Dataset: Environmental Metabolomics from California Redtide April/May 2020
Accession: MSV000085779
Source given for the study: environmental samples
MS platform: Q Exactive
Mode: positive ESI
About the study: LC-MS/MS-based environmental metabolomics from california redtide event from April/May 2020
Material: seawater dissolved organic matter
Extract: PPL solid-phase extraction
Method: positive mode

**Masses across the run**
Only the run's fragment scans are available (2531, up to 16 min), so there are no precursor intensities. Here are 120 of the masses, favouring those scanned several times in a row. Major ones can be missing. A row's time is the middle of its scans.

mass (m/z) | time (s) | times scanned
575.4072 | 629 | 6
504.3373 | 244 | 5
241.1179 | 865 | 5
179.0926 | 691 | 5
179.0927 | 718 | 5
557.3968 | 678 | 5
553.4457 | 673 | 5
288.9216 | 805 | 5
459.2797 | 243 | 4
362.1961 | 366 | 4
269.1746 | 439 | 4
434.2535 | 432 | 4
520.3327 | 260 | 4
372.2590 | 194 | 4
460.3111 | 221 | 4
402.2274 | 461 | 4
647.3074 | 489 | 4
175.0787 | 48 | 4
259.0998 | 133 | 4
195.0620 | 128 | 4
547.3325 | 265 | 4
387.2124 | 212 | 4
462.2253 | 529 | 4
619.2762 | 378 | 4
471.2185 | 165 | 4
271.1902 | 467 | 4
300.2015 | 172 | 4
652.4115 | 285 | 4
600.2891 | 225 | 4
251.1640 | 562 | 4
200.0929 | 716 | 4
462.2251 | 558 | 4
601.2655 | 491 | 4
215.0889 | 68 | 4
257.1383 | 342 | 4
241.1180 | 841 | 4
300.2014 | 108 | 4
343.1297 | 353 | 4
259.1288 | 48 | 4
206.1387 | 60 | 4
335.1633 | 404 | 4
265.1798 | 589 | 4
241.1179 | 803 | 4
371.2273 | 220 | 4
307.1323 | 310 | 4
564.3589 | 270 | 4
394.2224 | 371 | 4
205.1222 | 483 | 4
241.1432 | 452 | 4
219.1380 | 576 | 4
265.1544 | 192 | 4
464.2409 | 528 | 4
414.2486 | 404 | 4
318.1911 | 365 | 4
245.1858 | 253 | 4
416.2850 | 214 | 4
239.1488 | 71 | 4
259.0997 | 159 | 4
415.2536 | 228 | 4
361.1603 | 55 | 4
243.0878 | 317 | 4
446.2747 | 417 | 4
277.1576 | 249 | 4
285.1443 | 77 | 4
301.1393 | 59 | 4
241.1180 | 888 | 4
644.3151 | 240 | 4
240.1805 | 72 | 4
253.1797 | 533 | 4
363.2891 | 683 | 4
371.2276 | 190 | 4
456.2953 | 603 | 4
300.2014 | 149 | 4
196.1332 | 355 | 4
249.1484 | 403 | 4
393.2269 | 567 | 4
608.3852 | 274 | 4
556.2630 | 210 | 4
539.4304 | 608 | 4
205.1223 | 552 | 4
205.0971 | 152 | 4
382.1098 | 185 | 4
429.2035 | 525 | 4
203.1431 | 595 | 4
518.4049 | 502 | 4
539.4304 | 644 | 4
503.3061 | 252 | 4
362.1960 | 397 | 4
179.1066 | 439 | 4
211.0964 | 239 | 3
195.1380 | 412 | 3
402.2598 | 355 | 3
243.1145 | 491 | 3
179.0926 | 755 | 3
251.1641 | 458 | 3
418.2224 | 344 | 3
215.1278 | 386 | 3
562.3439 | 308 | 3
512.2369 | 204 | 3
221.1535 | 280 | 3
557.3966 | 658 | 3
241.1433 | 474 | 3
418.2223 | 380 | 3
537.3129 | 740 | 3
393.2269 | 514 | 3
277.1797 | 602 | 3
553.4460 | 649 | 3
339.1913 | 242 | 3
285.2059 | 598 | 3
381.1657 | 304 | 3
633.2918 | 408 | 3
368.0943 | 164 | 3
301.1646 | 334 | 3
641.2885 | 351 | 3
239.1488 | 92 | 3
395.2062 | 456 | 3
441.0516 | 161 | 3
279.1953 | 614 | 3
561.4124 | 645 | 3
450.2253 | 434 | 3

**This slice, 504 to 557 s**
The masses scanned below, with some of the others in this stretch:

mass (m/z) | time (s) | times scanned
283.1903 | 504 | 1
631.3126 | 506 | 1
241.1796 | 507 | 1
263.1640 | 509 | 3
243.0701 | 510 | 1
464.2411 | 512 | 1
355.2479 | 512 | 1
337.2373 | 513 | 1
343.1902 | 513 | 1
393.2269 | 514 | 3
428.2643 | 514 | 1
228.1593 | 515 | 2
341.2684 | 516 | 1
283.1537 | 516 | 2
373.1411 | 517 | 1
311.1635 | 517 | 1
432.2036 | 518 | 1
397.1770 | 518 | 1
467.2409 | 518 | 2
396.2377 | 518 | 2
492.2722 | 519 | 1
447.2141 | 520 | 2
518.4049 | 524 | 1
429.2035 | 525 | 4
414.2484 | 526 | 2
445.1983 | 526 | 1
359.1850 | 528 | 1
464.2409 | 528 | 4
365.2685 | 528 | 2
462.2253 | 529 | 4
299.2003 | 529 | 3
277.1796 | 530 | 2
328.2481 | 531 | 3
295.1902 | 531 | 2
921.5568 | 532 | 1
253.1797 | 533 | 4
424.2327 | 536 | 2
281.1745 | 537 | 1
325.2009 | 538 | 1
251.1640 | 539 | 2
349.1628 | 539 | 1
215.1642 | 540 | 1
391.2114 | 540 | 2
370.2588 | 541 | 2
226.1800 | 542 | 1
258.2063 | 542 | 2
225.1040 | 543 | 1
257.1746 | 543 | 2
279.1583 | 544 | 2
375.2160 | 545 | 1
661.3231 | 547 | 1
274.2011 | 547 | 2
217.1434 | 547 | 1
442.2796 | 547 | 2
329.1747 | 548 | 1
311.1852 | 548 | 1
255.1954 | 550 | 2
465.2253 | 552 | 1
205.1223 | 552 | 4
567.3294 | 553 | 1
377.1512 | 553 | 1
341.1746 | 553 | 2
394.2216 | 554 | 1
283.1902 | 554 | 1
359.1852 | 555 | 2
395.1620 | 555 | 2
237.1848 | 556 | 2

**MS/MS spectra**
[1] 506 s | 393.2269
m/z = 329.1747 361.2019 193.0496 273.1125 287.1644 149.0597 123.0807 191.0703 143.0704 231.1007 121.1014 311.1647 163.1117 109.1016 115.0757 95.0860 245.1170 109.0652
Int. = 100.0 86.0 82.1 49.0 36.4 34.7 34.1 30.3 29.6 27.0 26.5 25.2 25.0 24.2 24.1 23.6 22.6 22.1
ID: Neutral losses: CH4O to 361.2019. Tentative formulas, best first: C22H33O6+, score 0.82. If C22H33O6+: peaks explained: 361.2019 C21H29O5+, 329.1747 C20H25O4+, 311.1647 C20H23O3+, 287.1644 C18H23O3+, 245.1170 C15H17O3+, 193.0496 C10H9O4+, 191.0703 C11H11O3+, 163.1117 C11H15O+, 149.0597 C9H9O2+, 143.0704 C7H11O3+, 115.0757 C6H11O2+, 109.1016 C8H13+, 109.0652 C7H9O+, 95.0860 C7H11+.

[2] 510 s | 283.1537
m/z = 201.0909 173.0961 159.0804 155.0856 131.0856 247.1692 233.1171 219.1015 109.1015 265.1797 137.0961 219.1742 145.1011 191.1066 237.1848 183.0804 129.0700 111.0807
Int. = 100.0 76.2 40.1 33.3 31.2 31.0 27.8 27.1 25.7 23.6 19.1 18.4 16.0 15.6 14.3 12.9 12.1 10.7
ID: Likely formula C15H22O5 ([M+H]+, ion C15H23O5+).
Peaks:
- 109.1015: C8H13+ (loss of C7H10O5)
- 111.0807: C7H11O+ (loss of C8H12O4)
- 129.0700: C10H9+
- 131.0856: C10H11+ (loss of C5H12O5)
- 137.0961: C9H13O+ (loss of C6H10O4)
- 155.0856: C12H11+
- 173.0961: C12H13O+
- 183.0804: C13H11O+
- 191.1066: C12H15O2+ (loss of C3H8O3)
- 201.0909: C13H13O2+
- 219.1015: C13H15O3+
- 233.1171: C14H17O3+

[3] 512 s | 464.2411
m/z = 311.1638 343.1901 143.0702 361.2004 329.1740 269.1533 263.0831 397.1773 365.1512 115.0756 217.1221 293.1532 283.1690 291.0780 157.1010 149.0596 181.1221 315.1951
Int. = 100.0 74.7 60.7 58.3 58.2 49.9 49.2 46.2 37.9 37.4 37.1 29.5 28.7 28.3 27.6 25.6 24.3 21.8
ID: Small ions: 157.1010 C12H13+, 143.0702 C7H11O3+, 115.0756 C6H11O2+.

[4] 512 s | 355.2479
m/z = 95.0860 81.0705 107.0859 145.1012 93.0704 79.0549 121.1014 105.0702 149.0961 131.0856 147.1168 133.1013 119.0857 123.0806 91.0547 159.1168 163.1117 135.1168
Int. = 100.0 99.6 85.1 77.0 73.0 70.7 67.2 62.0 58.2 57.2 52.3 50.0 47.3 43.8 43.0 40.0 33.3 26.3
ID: Likely formula C20H34O5 ([M+H]+, ion C20H35O5+).
Peaks:
- 79.0549: C6H7+
- 81.0705: C6H9+
- 91.0547: C7H7+
- 93.0704: C7H9+
- 95.0860: C7H11+
- 105.0702: C8H9+
- 107.0859: C8H11+
- 119.0857: C9H11+
- 131.0856: C10H11+
- 135.1168: C10H15+
- 147.1168: C11H15+
- 149.0961: C10H13O+
- 159.1168: C12H15+
- 163.1117: C11H15O+ (loss of C9H20O4)

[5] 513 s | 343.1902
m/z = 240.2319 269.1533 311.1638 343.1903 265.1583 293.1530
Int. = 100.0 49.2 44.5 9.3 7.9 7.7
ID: Ion formula probably C21H27O4+. Much of the strong signal is not assigned to this ion.

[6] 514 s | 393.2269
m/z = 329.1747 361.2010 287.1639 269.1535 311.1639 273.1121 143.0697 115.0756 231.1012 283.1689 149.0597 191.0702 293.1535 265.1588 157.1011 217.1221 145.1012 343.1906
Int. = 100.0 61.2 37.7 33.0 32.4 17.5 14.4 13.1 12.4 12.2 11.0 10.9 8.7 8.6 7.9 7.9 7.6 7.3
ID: Likely formula C22H32O6 ([M+H]+, ion C22H33O6+).
Peaks:
- 115.0756: C6H11O2+
- 143.0697: C7H11O3+
- 149.0597: C9H9O2+
- 157.1011: C12H13+
- 191.0702: C11H11O3+
- 217.1221: C14H17O2+ (loss of C8H16O4)
- 231.1012: C14H15O3+ (loss of C8H18O3)
- 265.1588: C19H21O+
- 283.1689: C19H23O2+
- 287.1639: C18H23O3+ (loss of C4H10O3)
- 293.1535: C20H21O2+
- 311.1639: C20H23O3+
- 329.1747: C20H25O4+
- 343.1906: C21H27O4+
- 361.2010: C21H29O5+ (loss of CH4O)

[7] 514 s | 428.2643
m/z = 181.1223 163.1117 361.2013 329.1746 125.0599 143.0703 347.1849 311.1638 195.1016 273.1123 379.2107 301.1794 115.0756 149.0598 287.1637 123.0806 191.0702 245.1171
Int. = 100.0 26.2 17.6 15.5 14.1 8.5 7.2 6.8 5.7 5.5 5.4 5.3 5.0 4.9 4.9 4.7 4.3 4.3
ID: Likely formula C22H34O7 ([M+NH4]+, ion C22H38NO7+).
Peaks:
- 115.0756: C6H11O2+
- 125.0599: C7H9O2+
- 143.0703: C7H11O3+
- 149.0598: C9H9O2+
- 163.1117: C11H15O+
- 181.1223: C11H17O2+
- 191.0702: C11H11O3+
- 195.1016: C11H15O3+
- 301.1794: C19H25O3+
- 311.1638: C20H23O3+
- 329.1746: C20H25O4+
- 347.1849: C20H27O5+
- 361.2013: C21H29O5+

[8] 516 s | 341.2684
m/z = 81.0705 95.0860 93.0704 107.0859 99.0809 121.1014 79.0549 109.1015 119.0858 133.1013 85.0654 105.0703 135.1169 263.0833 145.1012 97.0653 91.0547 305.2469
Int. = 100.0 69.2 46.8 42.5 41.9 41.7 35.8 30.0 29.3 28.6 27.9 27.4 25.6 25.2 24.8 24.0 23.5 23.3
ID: Likely formula C20H36O4 ([M+H]+, ion C20H37O4+).
Peaks:
- 79.0549: C6H7+
- 81.0705: C6H9+
- 85.0654: C5H9O+
- 91.0547: C7H7+
- 93.0704: C7H9+
- 95.0860: C7H11+
- 97.0653: C6H9O+
- 99.0809: C6H11O+
- 105.0703: C8H9+
- 107.0859: C8H11+
- 109.1015: C8H13+
- 119.0858: C9H11+
- 135.1169: C10H15+

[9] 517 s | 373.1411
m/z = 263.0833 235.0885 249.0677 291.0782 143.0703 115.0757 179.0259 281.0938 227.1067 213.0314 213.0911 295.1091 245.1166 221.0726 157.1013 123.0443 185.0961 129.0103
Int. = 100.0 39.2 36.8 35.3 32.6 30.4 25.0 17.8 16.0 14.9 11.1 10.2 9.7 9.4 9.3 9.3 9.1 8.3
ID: Ion formula probably C18H26ClO6+.
Peaks:
- 115.0757: C6H11O2+
- 123.0443: C7H7O2+
- 129.0103: C6H6ClO+
- 143.0703: C7H11O3+
- 157.1013: C12H13+
- 179.0259: C10H8ClO+ (loss of C8H18O5)
- 185.0961: C13H13O+
- 213.0314: C10H10ClO3+ (loss of C8H16O3)
- 221.0726: C13H14ClO+ (loss of C5H12O5)
- 227.1067: C15H15O2+
- 235.0885: C14H16ClO+ (loss of C4H10O5)
- 245.1166: C15H17O3+
- 263.0833: C15H16ClO2+
- 281.0938: C15H18ClO3+ (loss of C3H8O3)
- 291.0782: C16H16ClO3+
- 295.1091: C16H20ClO3+ (loss of C2H6O3)

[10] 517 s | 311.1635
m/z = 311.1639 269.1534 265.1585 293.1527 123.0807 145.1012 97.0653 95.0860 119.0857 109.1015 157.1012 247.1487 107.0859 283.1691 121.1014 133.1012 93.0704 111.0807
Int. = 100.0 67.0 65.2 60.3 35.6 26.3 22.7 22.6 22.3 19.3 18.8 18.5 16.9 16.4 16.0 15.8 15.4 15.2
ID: The ion is C20H23O3+.
Peaks:
- 93.0704: C7H9+
- 95.0860: C7H11+
- 97.0653: C6H9O+
- 107.0859: C8H11+
- 109.1015: C8H13+
- 111.0807: C7H11O+
- 119.0857: C9H11+ (loss of C11H12O3)
- 157.1012: C12H13+ (loss of C8H10O3)
- 247.1487: C19H19+ (loss of CH2O2 + H2O)
- 265.1585: C19H21O+ (loss of CH2O2)
- 269.1534: C18H21O2+ (loss of C2H2O)
- 283.1691: C19H23O2+ (loss of CO)
- 311.1639: C20H23O3+ (precursor)

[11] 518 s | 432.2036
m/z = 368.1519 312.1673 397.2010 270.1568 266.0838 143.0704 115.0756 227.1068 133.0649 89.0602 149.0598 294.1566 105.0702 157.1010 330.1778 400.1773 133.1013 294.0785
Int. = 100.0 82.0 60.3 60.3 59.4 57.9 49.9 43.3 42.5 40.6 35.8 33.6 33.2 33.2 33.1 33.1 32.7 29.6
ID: Neutral losses: CH4O to 400.1773. Small ions: 157.1010 C12H13+, 143.0704 C7H11O3+, 115.0756 C6H11O2+, 105.0702 C8H9+, 89.0602 C4H9O2+. Often a marker: 89.0602 (polyethylene glycol unit); isomers are possible.

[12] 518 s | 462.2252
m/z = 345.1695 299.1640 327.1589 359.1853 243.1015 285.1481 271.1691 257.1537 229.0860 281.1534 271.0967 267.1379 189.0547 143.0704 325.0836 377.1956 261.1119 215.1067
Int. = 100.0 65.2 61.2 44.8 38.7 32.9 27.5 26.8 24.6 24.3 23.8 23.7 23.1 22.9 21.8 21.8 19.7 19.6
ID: Small ions: 143.0704 C7H11O3+. Tentative formulas, best first: C21H37NO8P+, score 0.46.

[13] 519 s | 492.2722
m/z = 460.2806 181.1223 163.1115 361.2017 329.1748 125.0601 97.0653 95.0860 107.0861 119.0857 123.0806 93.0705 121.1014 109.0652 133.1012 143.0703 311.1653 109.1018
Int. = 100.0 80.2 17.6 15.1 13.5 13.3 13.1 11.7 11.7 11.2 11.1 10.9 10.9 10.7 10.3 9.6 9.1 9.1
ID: Small ions: 143.0703 C7H11O3+, 125.0601 C7H9O2+, 119.0857 C9H11+, 109.1018 C8H13+, 109.0652 C7H9O+, 107.0861 C8H11+, 97.0653 C6H9O+, 95.0860 C7H11+, 93.0705 C7H9+.

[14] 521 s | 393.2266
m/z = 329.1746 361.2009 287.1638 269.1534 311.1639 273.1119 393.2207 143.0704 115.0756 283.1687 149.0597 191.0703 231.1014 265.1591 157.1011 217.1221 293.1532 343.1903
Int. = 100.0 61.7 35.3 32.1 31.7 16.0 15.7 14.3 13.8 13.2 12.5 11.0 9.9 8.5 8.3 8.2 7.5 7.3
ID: Likely formula C22H32O6 ([M+H]+, ion C22H33O6+).
Peaks:
- 115.0756: C6H11O2+
- 143.0704: C7H11O3+
- 149.0597: C9H9O2+
- 157.1011: C12H13+
- 191.0703: C11H11O3+
- 217.1221: C14H17O2+ (loss of C8H16O4)
- 231.1014: C14H15O3+ (loss of C8H18O3)
- 265.1591: C19H21O+
- 283.1687: C19H23O2+
- 287.1638: C18H23O3+ (loss of C4H10O3)
- 293.1532: C20H21O2+
- 311.1639: C20H23O3+
- 329.1746: C20H25O4+
- 343.1903: C21H27O4+
- 361.2009: C21H29O5+ (loss of CH4O)

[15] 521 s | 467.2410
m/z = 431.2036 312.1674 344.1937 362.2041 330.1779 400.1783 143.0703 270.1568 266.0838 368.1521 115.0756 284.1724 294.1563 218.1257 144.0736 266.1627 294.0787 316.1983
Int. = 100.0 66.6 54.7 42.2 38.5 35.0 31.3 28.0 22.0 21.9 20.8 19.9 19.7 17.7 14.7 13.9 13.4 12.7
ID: Small ions: 143.0703 C7H11O3+, 115.0756 C6H11O2+.

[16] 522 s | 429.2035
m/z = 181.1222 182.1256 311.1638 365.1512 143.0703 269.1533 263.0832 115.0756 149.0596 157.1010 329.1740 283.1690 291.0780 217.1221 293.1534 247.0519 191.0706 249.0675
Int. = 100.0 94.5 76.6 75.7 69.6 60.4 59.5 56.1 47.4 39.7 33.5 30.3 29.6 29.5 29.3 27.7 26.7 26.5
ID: Reads as calcium adduct ion (CaC16H38N2O6Cl+).

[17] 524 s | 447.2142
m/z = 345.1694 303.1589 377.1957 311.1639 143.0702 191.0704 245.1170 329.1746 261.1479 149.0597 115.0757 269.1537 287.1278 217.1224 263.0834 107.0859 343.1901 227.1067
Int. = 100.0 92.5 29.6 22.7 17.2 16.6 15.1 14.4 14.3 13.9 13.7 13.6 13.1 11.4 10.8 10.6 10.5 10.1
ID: Tentative formulas, best first: C21H36O8P+, score 0.74. Top candidate: [M+H]+ of C21H35O8P. If C21H36O8P+: fragments: 345.1694 C20H25O5+, 343.1901 C21H27O4+, 329.1746 C20H25O4+, 311.1639 C20H23O3+, 303.1589 C18H23O4+, 269.1537 C18H21O2+, 245.1170 C15H17O3+, 227.1067 C15H15O2+, 217.1224 C14H17O2+, 191.0704 C11H11O3+, 149.0597 C9H9O2+, 143.0702 C7H11O3+, 115.0757 C6H11O2+, 107.0859 C8H11+.

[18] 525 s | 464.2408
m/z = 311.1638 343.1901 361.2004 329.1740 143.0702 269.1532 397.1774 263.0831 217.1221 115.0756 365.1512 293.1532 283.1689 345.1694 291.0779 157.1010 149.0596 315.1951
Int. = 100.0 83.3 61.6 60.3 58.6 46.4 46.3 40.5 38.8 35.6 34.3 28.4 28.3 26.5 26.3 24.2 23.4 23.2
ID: Small ions: 157.1010 C12H13+, 143.0702 C7H11O3+, 115.0756 C6H11O2+.

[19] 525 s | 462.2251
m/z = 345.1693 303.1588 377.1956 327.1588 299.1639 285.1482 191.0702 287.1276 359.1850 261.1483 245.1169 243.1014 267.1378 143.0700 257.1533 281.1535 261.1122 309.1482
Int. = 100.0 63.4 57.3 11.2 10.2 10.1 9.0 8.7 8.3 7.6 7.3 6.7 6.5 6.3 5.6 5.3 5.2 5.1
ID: Tentative formulas, best first: C21H37NO8P+, score 0.63. Top candidate: [M+H]+ of C21H36NO8P. If C21H37NO8P+: peaks explained: 359.1850 C21H27O5+, 345.1693 C20H25O5+, 327.1588 C20H23O4+, 309.1482 C20H21O3+, 303.1588 C18H23O4+, 299.1639 C19H23O3+, 285.1482 C18H21O3+, 281.1535 C19H21O2+, 267.1378 C18H19O2+, 261.1483 C16H21O3+, 245.1169 C15H17O3+, 243.1014 C15H15O3+, 191.0702 C11H11O3+, 143.0700 C7H11O3+.

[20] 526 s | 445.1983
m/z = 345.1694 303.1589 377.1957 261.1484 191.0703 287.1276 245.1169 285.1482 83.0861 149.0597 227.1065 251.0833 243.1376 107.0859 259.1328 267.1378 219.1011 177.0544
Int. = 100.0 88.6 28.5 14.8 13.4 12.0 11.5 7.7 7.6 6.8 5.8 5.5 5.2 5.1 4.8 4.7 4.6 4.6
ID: Tentative formulas, best first: C21H34O8P+, score 0.75; C26H30NaO5+, score 0.09. Top candidate: [M+H]+ of C21H33O8P. If C21H34O8P+: fragment formulas: 345.1694 C20H25O5+, 303.1589 C18H23O4+, 285.1482 C18H21O3+, 267.1378 C18H19O2+, 261.1484 C16H21O3+, 259.1328 C16H19O3+, 251.0833 C13H16O3P+, 245.1169 C15H17O3+, 243.1376 C16H19O2+, 227.1065 C15H15O2+, 219.1011 C13H15O3+, 191.0703 C11H11O3+, 177.0544 C10H9O3+, 149.0597 C9H9O2+, 107.0859 C8H11+, 83.0861 C6H11+.

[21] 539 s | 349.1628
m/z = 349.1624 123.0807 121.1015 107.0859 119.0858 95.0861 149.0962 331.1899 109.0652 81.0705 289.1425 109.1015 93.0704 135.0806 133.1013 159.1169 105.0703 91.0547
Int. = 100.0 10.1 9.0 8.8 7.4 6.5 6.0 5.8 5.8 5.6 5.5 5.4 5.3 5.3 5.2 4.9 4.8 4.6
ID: Likely formula C17H26O6 ([M+Na]+, ion C17H26NaO6+). Another ion of the same compound would help confirm this.
Peaks:
- 81.0705: C6H9+
- 91.0547: C7H7+
- 93.0704: C7H9+
- 95.0861: C7H11+
- 105.0703: C8H9+
- 107.0859: C8H11+
- 109.0652: C7H9O+
- 109.1015: C8H13+
- 119.0858: C9H11+
- 135.0806: C9H11O+
- 149.0962: C10H13O+
- 159.1169: C12H15+ (loss of C5H11NaO6)
- 289.1425: C15H22NaO4+ (loss of C2H4O2)
- 349.1624: C17H26NaO6+ (precursor)

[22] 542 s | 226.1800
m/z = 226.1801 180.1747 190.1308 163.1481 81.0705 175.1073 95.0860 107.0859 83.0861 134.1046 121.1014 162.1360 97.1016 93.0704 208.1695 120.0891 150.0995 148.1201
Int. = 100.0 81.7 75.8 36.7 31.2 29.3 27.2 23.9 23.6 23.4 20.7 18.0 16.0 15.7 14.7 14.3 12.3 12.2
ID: Likely formula C13H23NO2 ([M+H]+, ion C13H24NO2+).
Peaks:
- 81.0705: C6H9+ (loss of C7H15NO2)
- 83.0861: C6H11+ (loss of C7H13NO2)
- 93.0704: C7H9+ (loss of C6H15NO2)
- 95.0860: C7H11+ (loss of C6H13NO2)
- 97.1016: C7H13+ (loss of C6H11NO2)
- 107.0859: C8H11+ (loss of C5H13NO2)
- 163.1481: C12H19+ (loss of CH5NO2)
- 180.1747: C12H22N+ (loss of CH2O2)
- 208.1695: C13H22NO+ (loss of H2O)
- 226.1801: C13H24NO2+ (precursor)

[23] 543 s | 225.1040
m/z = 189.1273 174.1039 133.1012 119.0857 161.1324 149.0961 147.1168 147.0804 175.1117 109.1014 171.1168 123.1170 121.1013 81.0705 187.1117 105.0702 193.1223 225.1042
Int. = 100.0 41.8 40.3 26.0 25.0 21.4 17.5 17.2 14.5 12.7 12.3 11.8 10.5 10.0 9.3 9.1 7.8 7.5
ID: Ion formula probably C13H18ClO+.
Peaks:
- 81.0705: C6H9+ (loss of C7H9ClO)
- 105.0702: C8H9+ (loss of C5H9ClO)
- 109.1014: C8H13+ (loss of C5H5ClO)
- 119.0857: C9H11+ (loss of C4H7ClO)
- 123.1170: C9H15+ (loss of C4H3ClO)
- 147.0804: C10H11O+ (loss of C3H7Cl)
- 147.1168: C11H15+ (loss of C2H3ClO)
- 149.0961: C10H13O+ (loss of C3H5Cl)
- 161.1324: C12H17+ (loss of CHClO)
- 171.1168: C13H15+
- 175.1117: C12H15O+ (loss of CH3Cl)
- 189.1273: C13H17O+ (loss of HCl)
- 225.1042: C13H18ClO+ (precursor)

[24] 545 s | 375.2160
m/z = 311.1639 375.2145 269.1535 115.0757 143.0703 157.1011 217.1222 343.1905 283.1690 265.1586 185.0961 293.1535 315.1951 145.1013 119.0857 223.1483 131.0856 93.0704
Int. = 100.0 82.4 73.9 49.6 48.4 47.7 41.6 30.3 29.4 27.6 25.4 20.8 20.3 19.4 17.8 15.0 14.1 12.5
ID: Neutral losses: CH4O to 343.1905, C2H4O2 to 315.1951. Tentative formulas, best first: C22H31O5+, score 0.87. If C22H31O5+: assigned product ions: 343.1905 C21H27O4+, 315.1951 C20H27O3+, 311.1639 C20H23O3+, 293.1535 C20H21O2+, 283.1690 C19H23O2+, 269.1535 C18H21O2+, 265.1586 C19H21O+, 223.1483 C17H19+, 217.1222 C14H17O2+, 185.0961 C13H13O+, 157.1011 C12H13+, 143.0703 C7H11O3+, 131.0856 C10H11+, 119.0857 C9H11+, 115.0757 C6H11O2+, 93.0704 C7H9+.

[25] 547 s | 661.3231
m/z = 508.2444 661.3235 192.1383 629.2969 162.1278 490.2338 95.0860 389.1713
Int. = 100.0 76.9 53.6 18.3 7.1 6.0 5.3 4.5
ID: Ion formula probably C36H45N4O8+.
Peaks:
- 95.0860: C7H11+
- 162.1278: C11H16N+
- 192.1383: C12H18NO+
- 389.1713: C20H25N2O6+
- 490.2338: C28H32N3O5+ (loss of C8H13NO3)
- 508.2444: C28H34N3O6+ (loss of C8H11NO2)
- 629.2969: C35H41N4O7+ (loss of CH4O)
- 661.3235: C36H45N4O8+ (precursor)

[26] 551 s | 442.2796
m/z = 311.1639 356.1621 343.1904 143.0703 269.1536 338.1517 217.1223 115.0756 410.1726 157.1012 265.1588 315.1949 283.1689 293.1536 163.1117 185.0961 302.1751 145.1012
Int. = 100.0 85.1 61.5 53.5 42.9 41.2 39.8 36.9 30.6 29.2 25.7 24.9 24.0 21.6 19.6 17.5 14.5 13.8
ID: Likely formula C23H36O7 ([M+NH4]+, ion C23H40NO7+).
Peaks:
- 115.0756: C6H11O2+
- 143.0703: C7H11O3+
- 157.1012: C12H13+
- 163.1117: C11H15O+
- 185.0961: C13H13O+
- 217.1223: C14H17O2+
- 311.1639: C20H23O3+
- 343.1904: C21H27O4+

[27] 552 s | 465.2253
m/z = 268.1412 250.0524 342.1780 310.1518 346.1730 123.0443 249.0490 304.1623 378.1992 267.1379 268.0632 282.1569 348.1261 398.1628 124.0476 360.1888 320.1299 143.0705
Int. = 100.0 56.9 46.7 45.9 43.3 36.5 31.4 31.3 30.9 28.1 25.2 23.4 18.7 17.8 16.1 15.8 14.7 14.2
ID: Small ions: 143.0705 C7H11O3+, 123.0443 C7H7O2+.

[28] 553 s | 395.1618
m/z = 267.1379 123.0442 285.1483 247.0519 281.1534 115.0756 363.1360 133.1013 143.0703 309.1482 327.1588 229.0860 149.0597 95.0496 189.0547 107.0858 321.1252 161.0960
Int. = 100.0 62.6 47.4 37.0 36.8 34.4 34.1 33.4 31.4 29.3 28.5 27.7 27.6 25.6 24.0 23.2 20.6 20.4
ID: Reads as calcium adduct ion (CaC18H29NO6+).

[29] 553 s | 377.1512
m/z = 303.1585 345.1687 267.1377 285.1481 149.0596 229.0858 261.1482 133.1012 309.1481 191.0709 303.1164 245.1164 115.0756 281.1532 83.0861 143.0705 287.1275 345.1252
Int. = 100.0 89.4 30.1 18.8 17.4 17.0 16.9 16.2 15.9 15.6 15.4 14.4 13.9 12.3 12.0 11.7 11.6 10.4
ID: Reads as calcium adduct ion (CaC18H27NO5+).

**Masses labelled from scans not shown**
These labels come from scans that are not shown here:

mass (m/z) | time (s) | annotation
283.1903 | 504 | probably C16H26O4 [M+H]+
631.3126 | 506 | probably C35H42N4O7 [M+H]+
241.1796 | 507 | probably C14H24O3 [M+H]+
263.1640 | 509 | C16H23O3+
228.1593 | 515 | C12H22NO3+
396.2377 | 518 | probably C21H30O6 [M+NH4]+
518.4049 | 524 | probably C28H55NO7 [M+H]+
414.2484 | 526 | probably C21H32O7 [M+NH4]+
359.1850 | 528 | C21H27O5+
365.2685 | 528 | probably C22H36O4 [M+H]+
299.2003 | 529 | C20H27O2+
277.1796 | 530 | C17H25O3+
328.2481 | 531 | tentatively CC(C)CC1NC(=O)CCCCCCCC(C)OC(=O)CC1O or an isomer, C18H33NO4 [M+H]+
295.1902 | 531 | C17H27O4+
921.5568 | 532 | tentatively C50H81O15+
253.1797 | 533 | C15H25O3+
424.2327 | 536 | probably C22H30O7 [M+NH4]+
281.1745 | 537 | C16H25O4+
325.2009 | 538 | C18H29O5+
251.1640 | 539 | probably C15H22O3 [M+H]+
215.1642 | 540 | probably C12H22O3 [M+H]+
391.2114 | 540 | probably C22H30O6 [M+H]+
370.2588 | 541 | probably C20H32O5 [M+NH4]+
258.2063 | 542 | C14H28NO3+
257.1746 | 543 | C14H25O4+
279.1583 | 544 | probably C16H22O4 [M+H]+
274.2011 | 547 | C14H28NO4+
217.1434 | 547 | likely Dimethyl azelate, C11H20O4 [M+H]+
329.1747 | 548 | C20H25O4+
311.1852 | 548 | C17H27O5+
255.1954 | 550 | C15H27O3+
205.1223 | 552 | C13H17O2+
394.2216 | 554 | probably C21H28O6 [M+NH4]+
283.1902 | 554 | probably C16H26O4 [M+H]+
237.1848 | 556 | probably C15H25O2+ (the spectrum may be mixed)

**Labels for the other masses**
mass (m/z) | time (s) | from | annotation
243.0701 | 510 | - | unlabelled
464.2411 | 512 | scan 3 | unlabelled
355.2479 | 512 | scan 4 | probably C20H34O5 [M+H]+
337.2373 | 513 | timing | probably [M+H-H2O]+ of the molecule that gives 355.2479 (C20H34O5)
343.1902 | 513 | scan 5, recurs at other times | tentatively C21H27O4+ (the spectrum may be mixed) (perhaps background, or a peak's tail)
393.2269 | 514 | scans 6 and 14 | probably C22H32O6 [M+H]+
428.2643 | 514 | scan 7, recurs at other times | probably C22H34O7 [M+NH4]+ (perhaps background, or a peak's tail)
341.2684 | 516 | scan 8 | probably C20H36O4 [M+H]+
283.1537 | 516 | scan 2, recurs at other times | probably C15H22O5 [M+H]+ (perhaps background, or a peak's tail)
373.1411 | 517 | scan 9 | tentatively C18H26ClO6+
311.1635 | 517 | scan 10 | C20H23O3+
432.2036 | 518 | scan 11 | unlabelled
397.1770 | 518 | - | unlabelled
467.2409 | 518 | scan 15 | unlabelled
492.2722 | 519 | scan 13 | unlabelled
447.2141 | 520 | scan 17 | unlabelled
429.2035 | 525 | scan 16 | probably a calcium adduct ion
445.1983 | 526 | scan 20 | unlabelled
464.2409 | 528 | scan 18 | unlabelled
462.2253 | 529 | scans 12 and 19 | unlabelled
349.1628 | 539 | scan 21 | probably C17H26O6 [M+Na]+
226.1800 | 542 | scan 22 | probably C13H23NO2 [M+H]+
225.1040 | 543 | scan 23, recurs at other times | tentatively C13H18ClO+ (perhaps background, or a peak's tail)
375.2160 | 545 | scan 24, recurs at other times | unlabelled (perhaps background, or a peak's tail)
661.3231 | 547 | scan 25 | tentatively C36H45N4O8+
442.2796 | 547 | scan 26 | probably C23H36O7 [M+NH4]+
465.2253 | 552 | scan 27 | unlabelled
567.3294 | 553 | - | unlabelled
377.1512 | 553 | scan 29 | probably a calcium adduct ion
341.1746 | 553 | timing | probably [M+H-2H2O]+ of the molecule that gives 394.2216 (C21H28O6)
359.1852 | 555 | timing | probably [M+H-H2O]+ of the molecule that gives 394.2216 (C21H28O6)
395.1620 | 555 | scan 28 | probably a calcium adduct ion

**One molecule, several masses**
- At 512 s, 2 masses probably come from one molecule, C20H34O5: 355.2479 [M+H]+ and 337.2373 [M+H-H2O]+.
- At 554 s, 3 masses probably come from one molecule, C21H28O6: 394.2216 [M+NH4]+, 359.1852 [M+H-H2O]+ and 341.1746 [M+H-2H2O]+.